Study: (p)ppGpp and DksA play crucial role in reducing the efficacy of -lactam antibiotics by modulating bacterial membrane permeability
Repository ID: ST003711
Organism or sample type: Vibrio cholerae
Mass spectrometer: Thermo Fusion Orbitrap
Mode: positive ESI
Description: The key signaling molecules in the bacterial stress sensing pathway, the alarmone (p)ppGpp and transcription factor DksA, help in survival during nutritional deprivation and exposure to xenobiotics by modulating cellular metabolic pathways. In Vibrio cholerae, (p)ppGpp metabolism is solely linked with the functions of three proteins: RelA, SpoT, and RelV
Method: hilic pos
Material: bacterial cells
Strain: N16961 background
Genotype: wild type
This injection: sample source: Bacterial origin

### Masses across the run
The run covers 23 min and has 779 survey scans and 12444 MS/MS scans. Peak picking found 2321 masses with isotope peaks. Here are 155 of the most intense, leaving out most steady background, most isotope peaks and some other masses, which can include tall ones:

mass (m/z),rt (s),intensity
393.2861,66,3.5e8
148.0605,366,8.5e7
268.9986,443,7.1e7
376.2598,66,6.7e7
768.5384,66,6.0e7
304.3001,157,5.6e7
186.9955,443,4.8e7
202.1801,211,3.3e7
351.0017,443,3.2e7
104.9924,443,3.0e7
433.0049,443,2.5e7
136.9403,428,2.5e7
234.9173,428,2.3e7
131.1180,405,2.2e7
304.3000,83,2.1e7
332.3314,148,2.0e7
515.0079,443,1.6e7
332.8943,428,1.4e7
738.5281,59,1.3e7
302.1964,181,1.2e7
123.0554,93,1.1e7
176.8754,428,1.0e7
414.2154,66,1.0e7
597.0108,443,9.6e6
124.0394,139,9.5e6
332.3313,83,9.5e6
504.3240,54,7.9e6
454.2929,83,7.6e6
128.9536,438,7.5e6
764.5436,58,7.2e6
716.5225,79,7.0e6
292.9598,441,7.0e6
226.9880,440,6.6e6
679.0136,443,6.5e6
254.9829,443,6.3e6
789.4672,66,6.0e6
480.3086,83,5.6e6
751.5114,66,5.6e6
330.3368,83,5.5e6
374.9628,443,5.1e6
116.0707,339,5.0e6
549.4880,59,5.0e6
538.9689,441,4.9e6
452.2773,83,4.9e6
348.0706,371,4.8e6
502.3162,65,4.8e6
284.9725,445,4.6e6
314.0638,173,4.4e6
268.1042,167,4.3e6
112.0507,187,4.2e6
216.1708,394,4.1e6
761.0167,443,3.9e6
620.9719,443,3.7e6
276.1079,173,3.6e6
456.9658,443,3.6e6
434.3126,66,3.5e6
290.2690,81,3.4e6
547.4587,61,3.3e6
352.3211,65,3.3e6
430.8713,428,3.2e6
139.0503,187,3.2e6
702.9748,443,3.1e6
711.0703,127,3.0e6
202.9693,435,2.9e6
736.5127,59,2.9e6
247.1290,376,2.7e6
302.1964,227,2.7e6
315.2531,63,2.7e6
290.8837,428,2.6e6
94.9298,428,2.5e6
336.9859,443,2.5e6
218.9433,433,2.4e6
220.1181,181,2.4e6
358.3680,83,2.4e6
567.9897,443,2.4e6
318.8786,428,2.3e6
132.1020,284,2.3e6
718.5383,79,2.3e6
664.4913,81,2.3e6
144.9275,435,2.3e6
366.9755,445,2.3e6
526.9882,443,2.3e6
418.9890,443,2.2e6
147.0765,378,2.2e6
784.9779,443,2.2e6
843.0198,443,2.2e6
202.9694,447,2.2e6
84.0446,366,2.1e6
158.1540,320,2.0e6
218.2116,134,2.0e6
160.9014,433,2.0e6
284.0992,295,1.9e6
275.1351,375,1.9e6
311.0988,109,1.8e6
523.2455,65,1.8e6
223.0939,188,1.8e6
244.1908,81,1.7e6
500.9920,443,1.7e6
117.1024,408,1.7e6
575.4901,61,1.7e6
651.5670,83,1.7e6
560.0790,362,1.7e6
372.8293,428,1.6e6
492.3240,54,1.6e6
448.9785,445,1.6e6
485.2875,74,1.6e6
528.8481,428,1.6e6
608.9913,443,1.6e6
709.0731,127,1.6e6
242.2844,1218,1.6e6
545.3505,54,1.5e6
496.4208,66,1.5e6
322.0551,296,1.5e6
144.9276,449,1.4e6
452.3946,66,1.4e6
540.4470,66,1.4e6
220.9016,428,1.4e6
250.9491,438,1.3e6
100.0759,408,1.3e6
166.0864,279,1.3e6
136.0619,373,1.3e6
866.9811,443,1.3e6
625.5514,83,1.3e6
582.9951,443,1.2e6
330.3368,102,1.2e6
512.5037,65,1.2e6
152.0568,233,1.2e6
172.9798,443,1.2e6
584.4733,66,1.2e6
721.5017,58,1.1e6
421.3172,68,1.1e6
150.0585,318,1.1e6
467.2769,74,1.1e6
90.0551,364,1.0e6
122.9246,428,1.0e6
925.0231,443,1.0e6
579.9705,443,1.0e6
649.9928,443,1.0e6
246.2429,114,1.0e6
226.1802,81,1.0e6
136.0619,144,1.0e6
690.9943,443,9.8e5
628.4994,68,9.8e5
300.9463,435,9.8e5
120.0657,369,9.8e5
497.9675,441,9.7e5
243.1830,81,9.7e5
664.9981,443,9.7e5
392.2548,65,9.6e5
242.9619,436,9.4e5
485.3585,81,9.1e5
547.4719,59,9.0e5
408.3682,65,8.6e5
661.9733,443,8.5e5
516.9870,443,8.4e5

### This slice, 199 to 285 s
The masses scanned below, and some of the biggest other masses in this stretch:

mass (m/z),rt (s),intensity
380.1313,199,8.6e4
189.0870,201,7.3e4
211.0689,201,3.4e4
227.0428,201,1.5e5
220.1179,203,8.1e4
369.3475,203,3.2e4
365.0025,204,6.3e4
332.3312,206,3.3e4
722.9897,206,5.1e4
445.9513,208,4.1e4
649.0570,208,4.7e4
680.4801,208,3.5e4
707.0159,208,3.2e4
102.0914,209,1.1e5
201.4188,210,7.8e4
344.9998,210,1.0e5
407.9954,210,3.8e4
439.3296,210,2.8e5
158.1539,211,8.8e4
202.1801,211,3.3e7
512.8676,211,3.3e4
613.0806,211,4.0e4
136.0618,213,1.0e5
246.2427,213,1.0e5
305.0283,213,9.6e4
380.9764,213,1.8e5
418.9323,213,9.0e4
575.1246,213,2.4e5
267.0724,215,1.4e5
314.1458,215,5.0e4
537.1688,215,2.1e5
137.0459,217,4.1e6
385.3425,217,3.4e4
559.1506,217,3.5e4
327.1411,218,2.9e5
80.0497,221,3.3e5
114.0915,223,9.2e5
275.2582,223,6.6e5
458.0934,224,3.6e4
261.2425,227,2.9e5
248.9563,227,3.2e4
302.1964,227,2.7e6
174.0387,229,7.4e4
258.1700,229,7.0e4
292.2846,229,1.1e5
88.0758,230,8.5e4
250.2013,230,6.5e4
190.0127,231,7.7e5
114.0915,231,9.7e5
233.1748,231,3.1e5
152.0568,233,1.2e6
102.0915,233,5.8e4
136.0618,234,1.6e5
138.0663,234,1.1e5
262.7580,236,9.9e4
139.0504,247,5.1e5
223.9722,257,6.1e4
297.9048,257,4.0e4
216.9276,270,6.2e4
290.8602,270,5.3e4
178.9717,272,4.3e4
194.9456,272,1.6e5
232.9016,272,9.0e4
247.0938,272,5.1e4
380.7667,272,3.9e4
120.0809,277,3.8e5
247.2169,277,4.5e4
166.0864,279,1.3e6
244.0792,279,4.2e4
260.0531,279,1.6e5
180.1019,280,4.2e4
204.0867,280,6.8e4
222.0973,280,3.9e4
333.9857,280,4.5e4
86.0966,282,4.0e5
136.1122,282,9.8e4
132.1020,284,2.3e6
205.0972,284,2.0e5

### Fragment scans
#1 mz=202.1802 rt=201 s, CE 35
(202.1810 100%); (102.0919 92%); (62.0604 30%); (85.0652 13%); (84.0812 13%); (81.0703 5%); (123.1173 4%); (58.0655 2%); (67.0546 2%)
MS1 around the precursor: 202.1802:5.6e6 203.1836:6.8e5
[M+H]+ of 4-Hydroxy-1-(2-hydroxyethyl)-2,2,6,6-tetramethylpiperidine (C11H23NO2); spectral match. CC1(C)CC(O)CC(C)(C)N1CCO.
Annotated peaks: 62.0604 C2H8NO+ (C9H16O lost) | 67.0546 C5H7+ | 81.0703 C6H9+ | 84.0812 C5H10N+ tetrahydropyridinium (piperidine type) | 85.0652 C5H9O+ (C6H15NO lost) | 102.0919 C5H12NO+ (C6H12O lost) | 123.1173 C9H15+ | 202.1810 precursor

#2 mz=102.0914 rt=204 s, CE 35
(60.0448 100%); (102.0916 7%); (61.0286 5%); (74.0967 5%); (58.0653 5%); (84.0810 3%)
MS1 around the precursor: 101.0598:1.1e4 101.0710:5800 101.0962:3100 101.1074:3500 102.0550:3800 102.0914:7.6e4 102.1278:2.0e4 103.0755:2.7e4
Composition C5H12NO+; not identified further. Possibly formed in the source. Confidence 1.00.
Annotated peaks: 58.0653 C3H8N+ (C2H4O lost) | 60.0448 C2H6NO+ (C3H6 lost) | 74.0967 C4H12N+ (CO lost) | 102.0916 precursor

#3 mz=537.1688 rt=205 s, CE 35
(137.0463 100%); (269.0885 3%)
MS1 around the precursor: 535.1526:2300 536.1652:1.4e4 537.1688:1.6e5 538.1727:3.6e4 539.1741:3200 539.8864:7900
Composition C20H25N8O10+; not identified further. Confidence 0.99. Likely class: Purine nucleosides.
Annotated peaks: 137.0463 C5H5N4O+

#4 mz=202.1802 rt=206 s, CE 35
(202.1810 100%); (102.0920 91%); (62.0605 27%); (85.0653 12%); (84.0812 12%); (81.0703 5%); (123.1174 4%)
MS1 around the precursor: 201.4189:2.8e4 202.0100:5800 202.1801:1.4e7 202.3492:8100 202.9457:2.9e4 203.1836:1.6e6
Level 2: 4-Hydroxy-1-(2-hydroxyethyl)-2,2,6,6-tetramethylpiperidine | C11H23NO2 | [M+H]+ | CC1(C)CC(O)CC(C)(C)N1CCO No standard was run, so an isomer is possible.
Annotated peaks: 62.0605 C2H8NO+ (C9H16O lost) | 81.0703 C6H9+ | 84.0812 C5H10N+ tetrahydropyridinium (piperidine type) | 85.0653 C5H9O+ (C6H15NO lost) | 102.0920 C5H12NO+ (C6H12O lost) | 123.1174 C9H15+ | 202.1810 precursor

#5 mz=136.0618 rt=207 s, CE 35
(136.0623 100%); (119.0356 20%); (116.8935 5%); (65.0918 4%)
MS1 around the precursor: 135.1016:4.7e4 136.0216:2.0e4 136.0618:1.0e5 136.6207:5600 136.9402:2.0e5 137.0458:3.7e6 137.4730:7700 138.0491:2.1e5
Composition C5H6N5+; not identified further. Confidence 1.00.
Annotated peaks: 119.0356 C5H3N4+ (NH3 lost) | 136.0623 precursor

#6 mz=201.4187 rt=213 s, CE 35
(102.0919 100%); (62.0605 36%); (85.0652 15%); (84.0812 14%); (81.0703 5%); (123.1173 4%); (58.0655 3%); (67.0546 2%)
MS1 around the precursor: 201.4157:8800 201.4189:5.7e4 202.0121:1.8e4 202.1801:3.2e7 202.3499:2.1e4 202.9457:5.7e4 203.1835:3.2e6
Formula: undetermined. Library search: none. The spectrum may be mixed.

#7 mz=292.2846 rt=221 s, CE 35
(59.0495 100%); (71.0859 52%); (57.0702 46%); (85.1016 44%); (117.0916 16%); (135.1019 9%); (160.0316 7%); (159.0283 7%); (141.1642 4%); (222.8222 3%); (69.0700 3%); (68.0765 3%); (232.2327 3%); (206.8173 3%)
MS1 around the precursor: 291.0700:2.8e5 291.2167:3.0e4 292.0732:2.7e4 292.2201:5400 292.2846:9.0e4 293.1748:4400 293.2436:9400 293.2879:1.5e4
Likely formula C16H34O3 ([M+NH4]+, ion C16H38NO3+). Confidence 0.95.
Annotated peaks: 57.0702 C4H9+ | 59.0495 C3H7O+ | 71.0859 C5H11+ | 85.1016 C6H13+ | 117.0916 C6H13O2+ | 135.1019 C6H15O3+ (C10H23N lost) | 141.1642 C10H21+

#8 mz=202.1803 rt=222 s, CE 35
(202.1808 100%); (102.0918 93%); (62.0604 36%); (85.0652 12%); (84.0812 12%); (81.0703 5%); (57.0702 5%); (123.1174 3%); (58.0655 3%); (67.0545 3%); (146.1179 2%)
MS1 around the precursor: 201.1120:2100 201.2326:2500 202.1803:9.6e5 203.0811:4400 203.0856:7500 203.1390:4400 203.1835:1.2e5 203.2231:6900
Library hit: 4-Hydroxy-1-(2-hydroxyethyl)-2,2,6,6-tetramethylpiperidine; C11H23NO2; [M+H]+; CC1(C)CC(O)CC(C)(C)N1CCO. No standard was run, so an isomer is possible.
Annotated peaks: 57.0702 C4H9+ (C7H15NO2 lost) | 58.0655 C3H8N+ (C8H16O2 lost) | 62.0604 C2H8NO+ (C9H16O lost) | 67.0545 C5H7+ | 81.0703 C6H9+ | 84.0812 C5H10N+ tetrahydropyridinium (piperidine type) | 85.0652 C5H9O+ (C6H15NO lost) | 102.0918 C5H12NO+ (C6H12O lost) | 123.1174 C9H15+ | 146.1179 C7H16NO2+ (C4H8 lost) | 202.1808 precursor

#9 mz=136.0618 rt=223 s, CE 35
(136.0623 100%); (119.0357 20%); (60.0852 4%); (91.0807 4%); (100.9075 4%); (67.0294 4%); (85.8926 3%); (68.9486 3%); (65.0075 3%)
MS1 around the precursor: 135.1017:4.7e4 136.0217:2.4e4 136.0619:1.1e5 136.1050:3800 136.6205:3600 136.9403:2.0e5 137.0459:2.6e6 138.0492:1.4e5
Composition C5H6N5+; not identified further. Confidence 0.99. Likely class: Imidazopyrimidines.
Annotated peaks: 67.0294 C3H3N2+ (C2H3N3 lost) | 119.0357 C5H3N4+ (NH3 lost) | 136.0623 precursor

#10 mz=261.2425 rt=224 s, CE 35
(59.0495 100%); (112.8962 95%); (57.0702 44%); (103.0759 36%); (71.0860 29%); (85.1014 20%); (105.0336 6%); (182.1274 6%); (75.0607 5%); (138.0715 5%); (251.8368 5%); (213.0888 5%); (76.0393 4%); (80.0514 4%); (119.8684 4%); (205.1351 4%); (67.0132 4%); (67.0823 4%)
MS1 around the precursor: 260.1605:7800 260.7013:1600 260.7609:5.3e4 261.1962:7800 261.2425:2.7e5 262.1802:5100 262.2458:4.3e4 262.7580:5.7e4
Likely formula C15H32O3 ([M+H]+, ion C15H33O3+). Confidence 0.95. Likely class: Organooxygen compounds.
Annotated peaks: 57.0702 C4H9+ | 59.0495 C3H7O+ | 71.0860 C5H11+ (C10H22O3 lost) | 85.1014 C6H13+ (C9H20O3 lost) | 103.0759 C5H11O2+ (C10H22O lost)
Candidates for C15H32O3 [M+H]+, with the chance of each: 1-[2-(2-methoxyethoxy)ethoxy]decane, CCCCCCCCCCOCCOCCOC, p=0.45 | other, p=0.55

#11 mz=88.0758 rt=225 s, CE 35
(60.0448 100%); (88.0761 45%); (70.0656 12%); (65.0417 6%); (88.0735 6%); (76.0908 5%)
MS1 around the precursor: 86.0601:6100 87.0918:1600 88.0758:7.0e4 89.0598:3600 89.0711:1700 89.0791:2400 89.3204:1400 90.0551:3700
Likely formula C4H9NO ([M+H]+, ion C4H10NO+). Confidence 0.97.
Annotated peaks: 60.0448 C2H6NO+ (C2H4 lost) | 70.0656 C4H8N+ (H2O lost) | 88.0761 precursor
Candidates for C4H9NO [M+H]+, with the chance of each: N-ethylacetamide, CCNC(C)=O, p=0.12 | other, p=0.88

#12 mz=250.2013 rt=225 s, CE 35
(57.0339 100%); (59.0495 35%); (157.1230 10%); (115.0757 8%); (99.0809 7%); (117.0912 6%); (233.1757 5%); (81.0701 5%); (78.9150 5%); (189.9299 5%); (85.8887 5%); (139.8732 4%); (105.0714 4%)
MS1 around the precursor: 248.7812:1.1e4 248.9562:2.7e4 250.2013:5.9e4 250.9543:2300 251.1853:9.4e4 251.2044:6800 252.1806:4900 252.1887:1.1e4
Likely formula C12H24O4 ([M+NH4]+, ion C12H28NO4+). Confidence 0.80. Likely class: Organooxygen compounds.
Annotated peaks: 57.0339 C3H5O+ | 59.0495 C3H7O+ (C9H21NO3 lost) | 81.0701 C6H9+ | 99.0809 C6H11O+ | 115.0757 C6H11O2+ | 117.0912 C6H13O2+ (C6H15NO2 lost) | 157.1230 C9H17O2+ | 233.1757 C12H25O4+ (NH3 lost)
Candidates for C12H24O4 [M+NH4]+, with the chance of each: C=CCOCC(C)OCC(C)OCC(C)O, p=0.25 | 2-[2-(2-prop-2-enoxypropoxy)propoxy]propan-1-ol, C=CCOC(C)COC(C)COC(C)CO, p=0.10 | other, p=0.65

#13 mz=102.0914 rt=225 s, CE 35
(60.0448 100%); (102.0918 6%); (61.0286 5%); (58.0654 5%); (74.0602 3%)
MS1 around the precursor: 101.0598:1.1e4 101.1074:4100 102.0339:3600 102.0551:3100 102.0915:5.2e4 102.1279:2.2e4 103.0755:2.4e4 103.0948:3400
Composition C5H12NO+; not identified further. Possibly formed in the source. Confidence 1.00.
Annotated peaks: 58.0654 C3H8N+ (C2H4O lost) | 60.0448 C2H6NO+ (C3H6 lost) | 102.0918 precursor

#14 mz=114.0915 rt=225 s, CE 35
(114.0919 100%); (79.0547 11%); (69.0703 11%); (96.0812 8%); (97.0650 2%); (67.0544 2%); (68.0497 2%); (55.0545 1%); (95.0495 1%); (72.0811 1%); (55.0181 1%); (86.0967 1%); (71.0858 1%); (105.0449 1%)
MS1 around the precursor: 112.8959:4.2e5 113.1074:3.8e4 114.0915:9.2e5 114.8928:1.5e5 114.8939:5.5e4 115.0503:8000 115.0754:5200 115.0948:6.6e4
Composition C6H12NO+; not identified further. Confidence 1.00.
Annotated peaks: 55.0181 C3H3O+ (C3H9N lost) | 55.0545 C4H7+ (C2H5NO lost) | 67.0544 C5H7+ (CH5NO lost) | 68.0497 C4H6N+ (C2H6O lost) | 69.0703 C5H9+ (CH3NO lost) | 71.0858 C5H11+ (HNCO lost) | 72.0811 C4H10N+ (C2H2O lost) | 79.0547 C6H7+ (H2O + NH3 lost) | 86.0967 C5H12N+ (CO lost) | 96.0812 C6H10N+ (H2O lost) | 97.0650 C6H9O+ (NH3 lost) | 114.0919 precursor

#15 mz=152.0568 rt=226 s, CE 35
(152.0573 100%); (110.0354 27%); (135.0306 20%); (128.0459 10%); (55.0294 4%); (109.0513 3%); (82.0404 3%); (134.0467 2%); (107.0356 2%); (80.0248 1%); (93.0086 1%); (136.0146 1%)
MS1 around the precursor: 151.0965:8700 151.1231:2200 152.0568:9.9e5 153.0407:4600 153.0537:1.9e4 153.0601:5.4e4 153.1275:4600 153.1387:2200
[M+H]+, C5H5N5O, Nc1nc2nc[nH]c2c(=O)[nH]1, guanine [level 2]. Compound class: Organoheterocyclic compounds / Imidazopyrimidines.
Annotated peaks: 109.0513 C4H5N4+ (HNCO lost) | 110.0354 C4H4N3O+ (CH2N2 lost) | 134.0467 C5H4N5+ (H2O lost) | 135.0306 C5H3N4O+ (NH3 lost) | 152.0573 precursor

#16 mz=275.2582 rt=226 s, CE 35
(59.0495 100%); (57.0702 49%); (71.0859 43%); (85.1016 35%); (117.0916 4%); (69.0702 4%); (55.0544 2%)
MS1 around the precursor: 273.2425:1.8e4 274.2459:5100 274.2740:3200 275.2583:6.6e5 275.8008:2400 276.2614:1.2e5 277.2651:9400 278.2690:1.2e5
Likely formula C16H34O3 ([M+H]+, ion C16H35O3+). Confidence 0.99.
Annotated peaks: 57.0702 C4H9+ | 59.0495 C3H7O+ | 71.0859 C5H11+ | 85.1016 C6H13+ (C10H22O3 lost)
Candidates for C16H34O3 [M+H]+, with the chance of each: 1-(1-decoxypropan-2-yloxy)propan-2-ol, CCCCCCCCCCOCC(C)OCC(C)O, p=0.11 | CC(C)CCCC(C)CCOCC(C)OCC(C)O (in silico), p=0.08 | other, p=0.81

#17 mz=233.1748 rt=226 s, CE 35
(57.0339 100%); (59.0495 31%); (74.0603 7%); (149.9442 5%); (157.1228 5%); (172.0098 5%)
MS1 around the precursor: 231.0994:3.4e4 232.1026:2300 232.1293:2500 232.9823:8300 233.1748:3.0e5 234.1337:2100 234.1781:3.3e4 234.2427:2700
Composition C12H25O4+; not identified further. Confidence 0.98.
Annotated peaks: 57.0339 C3H5O+ (C9H20O3 lost) | 59.0495 C3H7O+ (C9H18O3 lost) | 157.1228 C9H17O2+ (C3H8O2 lost)
Candidates, with the chance of each: C=CCOCC(C)OCC(C)OCC(C)O as [M+H]+, p=0.05 | Tetrapropylene glycol, CC(O)COC(C)COC(C)COC(C)CO as [M+H-H2O]+, p=0.05 | other, p=0.90

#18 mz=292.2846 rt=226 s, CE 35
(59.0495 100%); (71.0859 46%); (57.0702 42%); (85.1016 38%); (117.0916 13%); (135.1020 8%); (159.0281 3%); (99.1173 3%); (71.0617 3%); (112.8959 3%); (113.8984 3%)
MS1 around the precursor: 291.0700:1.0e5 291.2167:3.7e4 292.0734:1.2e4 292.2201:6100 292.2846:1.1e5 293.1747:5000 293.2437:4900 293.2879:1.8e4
Likely formula C16H34O3 ([M+NH4]+, ion C16H38NO3+). Confidence 0.95.
Annotated peaks: 57.0702 C4H9+ | 59.0495 C3H7O+ | 71.0859 C5H11+ | 85.1016 C6H13+ | 117.0916 C6H13O2+ | 135.1020 C6H15O3+ (C10H23N lost)

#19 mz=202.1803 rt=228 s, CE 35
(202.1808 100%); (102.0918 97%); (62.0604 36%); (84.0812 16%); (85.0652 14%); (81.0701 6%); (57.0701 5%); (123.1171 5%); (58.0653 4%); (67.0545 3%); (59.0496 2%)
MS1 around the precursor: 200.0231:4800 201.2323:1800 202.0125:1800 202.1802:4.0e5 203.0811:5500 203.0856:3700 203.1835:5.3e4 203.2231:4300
[M+H]+ of 4-Hydroxy-1-(2-hydroxyethyl)-2,2,6,6-tetramethylpiperidine (C11H23NO2); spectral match. CC1(C)CC(O)CC(C)(C)N1CCO A positional isomer or stereoisomer could give the same spectrum.
Annotated peaks: 57.0701 C4H9+ (C7H15NO2 lost) | 58.0653 C3H8N+ (C8H16O2 lost) | 59.0496 C3H7O+ (C8H17NO lost) | 62.0604 C2H8NO+ (C9H16O lost) | 67.0545 C5H7+ | 81.0701 C6H9+ | 84.0812 C5H10N+ tetrahydropyridinium (piperidine type) | 85.0652 C5H9O+ (C6H15NO lost) | 102.0918 C5H12NO+ (C6H12O lost) | 123.1171 C9H15+ | 202.1808 precursor

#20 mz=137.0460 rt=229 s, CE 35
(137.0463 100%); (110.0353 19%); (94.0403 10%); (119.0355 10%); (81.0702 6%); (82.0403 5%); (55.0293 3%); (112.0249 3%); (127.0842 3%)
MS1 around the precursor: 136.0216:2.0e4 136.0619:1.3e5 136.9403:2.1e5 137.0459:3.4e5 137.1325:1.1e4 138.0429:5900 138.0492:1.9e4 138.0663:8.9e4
Neutral formula C5H4N4O ([M+H]+); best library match Hypoxanthine, SMILES O=c1[nH]cnc2[nH]cnc12.
Annotated peaks: 55.0293 C2H3N2+ (C3H2N2O lost) | 82.0403 C3H4N3+ (C2HNO lost) | 94.0403 C4H4N3+ (HNCO lost) | 110.0353 C4H4N3O+ (HCN lost) | 119.0355 C5H3N4+ (H2O lost) | 137.0463 precursor

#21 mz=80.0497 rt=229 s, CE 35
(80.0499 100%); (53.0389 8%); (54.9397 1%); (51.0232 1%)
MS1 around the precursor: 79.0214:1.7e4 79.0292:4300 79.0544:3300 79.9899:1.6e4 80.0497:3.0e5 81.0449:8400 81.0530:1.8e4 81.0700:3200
Composition C5H6N+; not identified further. Possibly formed in the source. Confidence 1.00.
Annotated peaks: 51.0232 C4H3+ (CH3N lost) | 53.0389 C4H5+ (HCN lost) | 80.0499 precursor

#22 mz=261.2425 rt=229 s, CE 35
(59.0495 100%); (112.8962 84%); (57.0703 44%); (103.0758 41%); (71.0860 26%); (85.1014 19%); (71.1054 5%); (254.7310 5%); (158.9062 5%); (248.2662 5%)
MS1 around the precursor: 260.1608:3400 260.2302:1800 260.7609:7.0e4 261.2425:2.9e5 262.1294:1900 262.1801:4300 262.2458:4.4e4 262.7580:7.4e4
Likely formula C15H32O3 ([M+H]+, ion C15H33O3+). Confidence 0.96. Likely class: Organooxygen compounds.
Annotated peaks: 57.0703 C4H9+ | 59.0495 C3H7O+ | 71.0860 C5H11+ (C10H22O3 lost) | 85.1014 C6H13+ (C9H20O3 lost) | 103.0758 C5H11O2+ (C10H22O lost)
Candidates for C15H32O3 [M+H]+, with the chance of each: 1-[2-(2-methoxyethoxy)ethoxy]decane, CCCCCCCCCCOCCOCCOC, p=0.45 | other, p=0.55

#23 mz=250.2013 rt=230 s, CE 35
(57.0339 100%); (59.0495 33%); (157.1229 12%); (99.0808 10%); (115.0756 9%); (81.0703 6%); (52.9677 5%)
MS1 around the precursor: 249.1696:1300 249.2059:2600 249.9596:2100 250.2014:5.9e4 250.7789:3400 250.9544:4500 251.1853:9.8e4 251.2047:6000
Tentative composition C12H28NO4+. Confidence 0.67.
Annotated peaks: 57.0339 C3H5O+ | 59.0495 C3H7O+ (C9H21NO3 lost) | 81.0703 C6H9+ | 99.0808 C6H11O+ | 115.0756 C6H11O2+ | 157.1229 C9H17O2+

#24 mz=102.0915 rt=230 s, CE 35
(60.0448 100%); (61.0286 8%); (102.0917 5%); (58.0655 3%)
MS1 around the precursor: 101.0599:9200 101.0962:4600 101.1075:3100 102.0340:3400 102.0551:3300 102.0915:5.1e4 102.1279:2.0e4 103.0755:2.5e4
Composition C5H12NO+; not identified further. Possibly formed in the source. Confidence 1.00.
Annotated peaks: 60.0448 C2H6NO+ (C3H6 lost) | 102.0917 precursor

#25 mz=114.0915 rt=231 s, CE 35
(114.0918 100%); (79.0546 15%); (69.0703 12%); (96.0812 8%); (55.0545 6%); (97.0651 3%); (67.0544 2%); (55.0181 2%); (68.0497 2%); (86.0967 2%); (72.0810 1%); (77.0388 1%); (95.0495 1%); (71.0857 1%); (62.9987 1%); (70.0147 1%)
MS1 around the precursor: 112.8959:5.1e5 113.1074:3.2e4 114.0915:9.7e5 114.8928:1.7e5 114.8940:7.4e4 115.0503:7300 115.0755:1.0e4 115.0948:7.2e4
Composition C6H12NO+; not identified further. Confidence 1.00.
Annotated peaks: 55.0181 C3H3O+ (C3H9N lost) | 55.0545 C4H7+ (C2H5NO lost) | 67.0544 C5H7+ (CH5NO lost) | 68.0497 C4H6N+ (C2H6O lost) | 69.0703 C5H9+ (CH3NO lost) | 71.0857 C5H11+ (HNCO lost) | 72.0810 C4H10N+ (C2H2O lost) | 79.0546 C6H7+ (H2O + NH3 lost) | 86.0967 C5H12N+ (CO lost) | 96.0812 C6H10N+ (H2O lost) | 97.0651 C6H9O+ (NH3 lost) | 114.0918 precursor

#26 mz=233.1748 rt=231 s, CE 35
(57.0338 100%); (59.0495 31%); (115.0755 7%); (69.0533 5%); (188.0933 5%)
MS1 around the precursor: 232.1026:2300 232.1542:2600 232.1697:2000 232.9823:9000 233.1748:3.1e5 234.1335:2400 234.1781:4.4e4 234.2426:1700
Likely formula C12H24O4 ([M+H]+, ion C12H25O4+). Confidence 0.92.
Annotated peaks: 57.0338 C3H5O+ (C9H20O3 lost) | 59.0495 C3H7O+ (C9H18O3 lost) | 115.0755 C6H11O2+ (C6H14O2 lost)

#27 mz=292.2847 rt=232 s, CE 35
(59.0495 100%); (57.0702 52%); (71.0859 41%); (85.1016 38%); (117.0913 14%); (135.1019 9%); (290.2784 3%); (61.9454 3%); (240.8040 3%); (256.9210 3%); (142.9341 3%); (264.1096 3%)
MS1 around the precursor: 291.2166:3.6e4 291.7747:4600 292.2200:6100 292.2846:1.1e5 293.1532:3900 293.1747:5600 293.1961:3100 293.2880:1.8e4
Likely formula C16H34O3 ([M+NH4]+, ion C16H38NO3+). Confidence 0.95.
Annotated peaks: 57.0702 C4H9+ | 59.0495 C3H7O+ | 71.0859 C5H11+ | 85.1016 C6H13+ | 117.0913 C6H13O2+ | 135.1019 C6H15O3+ (C10H23N lost)

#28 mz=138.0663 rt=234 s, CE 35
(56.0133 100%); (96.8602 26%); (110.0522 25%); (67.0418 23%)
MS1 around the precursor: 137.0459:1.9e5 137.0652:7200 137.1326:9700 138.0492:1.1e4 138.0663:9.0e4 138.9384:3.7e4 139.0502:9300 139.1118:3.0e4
Composition C6H8N3O+; not identified further. Confidence 0.95.
Annotated peaks: 56.0133 C2H2NO+ (C4H6N2 lost)
Candidates for C6H7N3O [M+H]+, with the chance of each: N-methyl-2-(5-methylideneoxadiazol-4-ylidene)ethanimine, C=c1onnc1=CC=NC, p=0.26 | O=C1NCCc2cncn21, p=0.07 | N-(methylideneamino)oxy-3H-pyridin-2-imine, C=NON=C1CC=CC=N1, p=0.05 | other, p=0.62

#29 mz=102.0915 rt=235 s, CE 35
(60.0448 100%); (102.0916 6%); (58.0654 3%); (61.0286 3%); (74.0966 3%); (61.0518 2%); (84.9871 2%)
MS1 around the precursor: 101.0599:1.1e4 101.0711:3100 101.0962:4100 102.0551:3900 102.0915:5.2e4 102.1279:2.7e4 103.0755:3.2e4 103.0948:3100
Composition C5H12NO+; not identified further. Possibly formed in the source. Confidence 1.00.
Annotated peaks: 60.0448 C2H6NO+ (C3H6 lost) | 102.0916 precursor

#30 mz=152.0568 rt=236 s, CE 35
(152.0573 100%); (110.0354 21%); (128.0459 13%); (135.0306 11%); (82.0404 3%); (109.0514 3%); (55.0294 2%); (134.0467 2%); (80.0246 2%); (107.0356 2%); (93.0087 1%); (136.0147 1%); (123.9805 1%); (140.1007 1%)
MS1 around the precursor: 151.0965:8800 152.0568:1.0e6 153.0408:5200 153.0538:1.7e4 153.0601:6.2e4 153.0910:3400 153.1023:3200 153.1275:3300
[M+H]+ of guanine (C5H5N5O); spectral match. c1nc2nc(N)[nH]c(=O)c2[nH]1 No standard was run, so an isomer is possible.
Annotated peaks: 109.0514 C4H5N4+ (HNCO lost) | 110.0354 C4H4N3O+ (CH2N2 lost) | 134.0467 C5H4N5+ (H2O lost) | 135.0306 C5H3N4O+ (NH3 lost) | 152.0573 precursor

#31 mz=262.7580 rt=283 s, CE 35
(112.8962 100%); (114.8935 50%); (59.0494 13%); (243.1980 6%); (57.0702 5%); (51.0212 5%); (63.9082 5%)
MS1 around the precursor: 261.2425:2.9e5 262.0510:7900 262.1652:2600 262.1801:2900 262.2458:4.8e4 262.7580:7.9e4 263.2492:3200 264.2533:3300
Low-mass fragments fit 59.0494 C3H7O+, 57.0702 C4H9+. Formula: undetermined. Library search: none.

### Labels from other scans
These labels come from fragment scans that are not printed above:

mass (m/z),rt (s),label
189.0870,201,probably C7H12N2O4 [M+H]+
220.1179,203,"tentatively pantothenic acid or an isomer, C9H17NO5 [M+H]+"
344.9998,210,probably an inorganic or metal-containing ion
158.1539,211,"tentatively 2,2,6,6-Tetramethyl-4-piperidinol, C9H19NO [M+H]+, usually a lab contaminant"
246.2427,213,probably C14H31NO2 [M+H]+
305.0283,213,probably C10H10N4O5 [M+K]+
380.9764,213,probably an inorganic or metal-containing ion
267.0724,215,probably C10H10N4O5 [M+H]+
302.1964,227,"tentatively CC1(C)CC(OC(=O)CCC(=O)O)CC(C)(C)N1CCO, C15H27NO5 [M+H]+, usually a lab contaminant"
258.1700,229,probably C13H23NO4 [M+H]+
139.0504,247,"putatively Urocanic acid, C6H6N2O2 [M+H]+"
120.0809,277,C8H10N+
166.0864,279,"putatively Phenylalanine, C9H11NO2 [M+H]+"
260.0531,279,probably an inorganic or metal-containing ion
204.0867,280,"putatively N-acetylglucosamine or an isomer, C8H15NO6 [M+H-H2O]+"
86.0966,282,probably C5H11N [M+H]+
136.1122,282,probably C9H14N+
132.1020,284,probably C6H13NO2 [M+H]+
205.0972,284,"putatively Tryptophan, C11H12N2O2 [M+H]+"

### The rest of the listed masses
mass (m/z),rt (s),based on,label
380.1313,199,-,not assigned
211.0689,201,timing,probably [M+Na]+ of the molecule that gives 189.0870 (C7H12N2O4)
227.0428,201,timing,probably [M+K]+ of the molecule that gives 189.0870 (C7H12N2O4)
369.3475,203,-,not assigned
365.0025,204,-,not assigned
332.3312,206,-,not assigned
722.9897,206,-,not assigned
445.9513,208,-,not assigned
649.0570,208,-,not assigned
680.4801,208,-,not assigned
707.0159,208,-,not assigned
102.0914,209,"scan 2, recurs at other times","C5H12NO+ (perhaps background, or a peak's tail)"
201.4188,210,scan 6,not assigned
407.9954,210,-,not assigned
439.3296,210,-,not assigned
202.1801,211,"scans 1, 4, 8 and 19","putatively 4-Hydroxy-1-(2-hydroxyethyl)-2,2,6,6-tetramethylpiperidine, C11H23NO2 [M+H]+, usually a lab contaminant"
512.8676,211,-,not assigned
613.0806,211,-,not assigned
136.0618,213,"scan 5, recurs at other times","C5H6N5+ (perhaps background, or a peak's tail)"
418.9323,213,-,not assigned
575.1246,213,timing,probably [M+K]+ of the molecule that gives 537.1688 (C20H24N8O10)
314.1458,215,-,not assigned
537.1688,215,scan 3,"C20H25N8O10+, which with 559.1506 and 575.1246 fits [M+H]+ of C20H24N8O10"
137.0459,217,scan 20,"putatively Hypoxanthine, C5H4N4O [M+H]+"
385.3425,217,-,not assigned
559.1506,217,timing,probably [M+Na]+ of the molecule that gives 537.1688 (C20H24N8O10)
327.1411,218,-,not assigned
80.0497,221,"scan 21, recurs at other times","C5H6N+ (perhaps background, or a peak's tail)"
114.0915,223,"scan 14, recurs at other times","C6H12NO+ (perhaps background, or a peak's tail)"
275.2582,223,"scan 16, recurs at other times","probably C16H34O3 [M+H]+ (perhaps background, or a peak's tail)"
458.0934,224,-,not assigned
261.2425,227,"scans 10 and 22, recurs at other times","probably C15H32O3 [M+H]+ (perhaps background, or a peak's tail)"
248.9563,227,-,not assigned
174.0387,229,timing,probably [M+Na]+ of the molecule that gives 152.0568 (putatively guanine)
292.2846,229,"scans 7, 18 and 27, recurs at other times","probably C16H34O3 [M+NH4]+ (perhaps background, or a peak's tail)"
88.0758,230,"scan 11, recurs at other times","probably C4H9NO [M+H]+ (perhaps background, or a peak's tail)"
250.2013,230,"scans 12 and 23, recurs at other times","probably C12H24O4 [M+NH4]+ (perhaps background, or a peak's tail)"
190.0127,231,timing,probably [M+K]+ of the molecule that gives 152.0568 (putatively guanine)
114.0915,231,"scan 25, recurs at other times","C6H12NO+ (perhaps background, or a peak's tail)"
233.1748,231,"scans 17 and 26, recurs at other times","probably C12H24O4 [M+H]+ (perhaps background, or a peak's tail)"
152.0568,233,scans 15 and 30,"putatively guanine, C5H5N5O [M+H]+"
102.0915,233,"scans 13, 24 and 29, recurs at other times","C5H12NO+ (perhaps background, or a peak's tail)"
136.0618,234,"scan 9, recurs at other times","C5H6N5+ (perhaps background, or a peak's tail)"
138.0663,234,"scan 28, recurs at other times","C6H8N3O+ (perhaps background, or a peak's tail)"
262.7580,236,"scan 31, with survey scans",probably an isotope peak of 260.7609
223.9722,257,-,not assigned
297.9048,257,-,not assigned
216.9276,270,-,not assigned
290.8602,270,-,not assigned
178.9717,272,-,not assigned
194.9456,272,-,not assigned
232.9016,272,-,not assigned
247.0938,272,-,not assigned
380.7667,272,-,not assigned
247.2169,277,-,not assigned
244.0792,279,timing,probably [M+Na]+ of the molecule that gives 204.0867 (putatively N-acetylglucosamine or an isomer)
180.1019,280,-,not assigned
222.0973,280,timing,probably [M+H]+ of the molecule that gives 204.0867 (putatively N-acetylglucosamine or an isomer)
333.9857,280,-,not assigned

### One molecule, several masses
- At 201 s, 3 masses probably come from one molecule, C7H12N2O4: 189.0870 [M+H]+, 211.0689 [M+Na]+ and 227.0428 [M+K]+.
- At 215 s, 3 masses probably come from one molecule, C20H24N8O10: 537.1688 [M+H]+, 559.1506 [M+Na]+ and 575.1246 [M+K]+.
- At 233 s, 3 masses probably come from one molecule, putatively guanine (C5H5N5O): 152.0568 [M+H]+, 174.0387 [M+Na]+ and 190.0127 [M+K]+.
- At 280 s, 3 masses probably come from one molecule, putatively N-acetylglucosamine or an isomer (C8H15NO6): 204.0867 [M+H-H2O]+, 222.0973 [M+H]+ and 244.0792 [M+Na]+.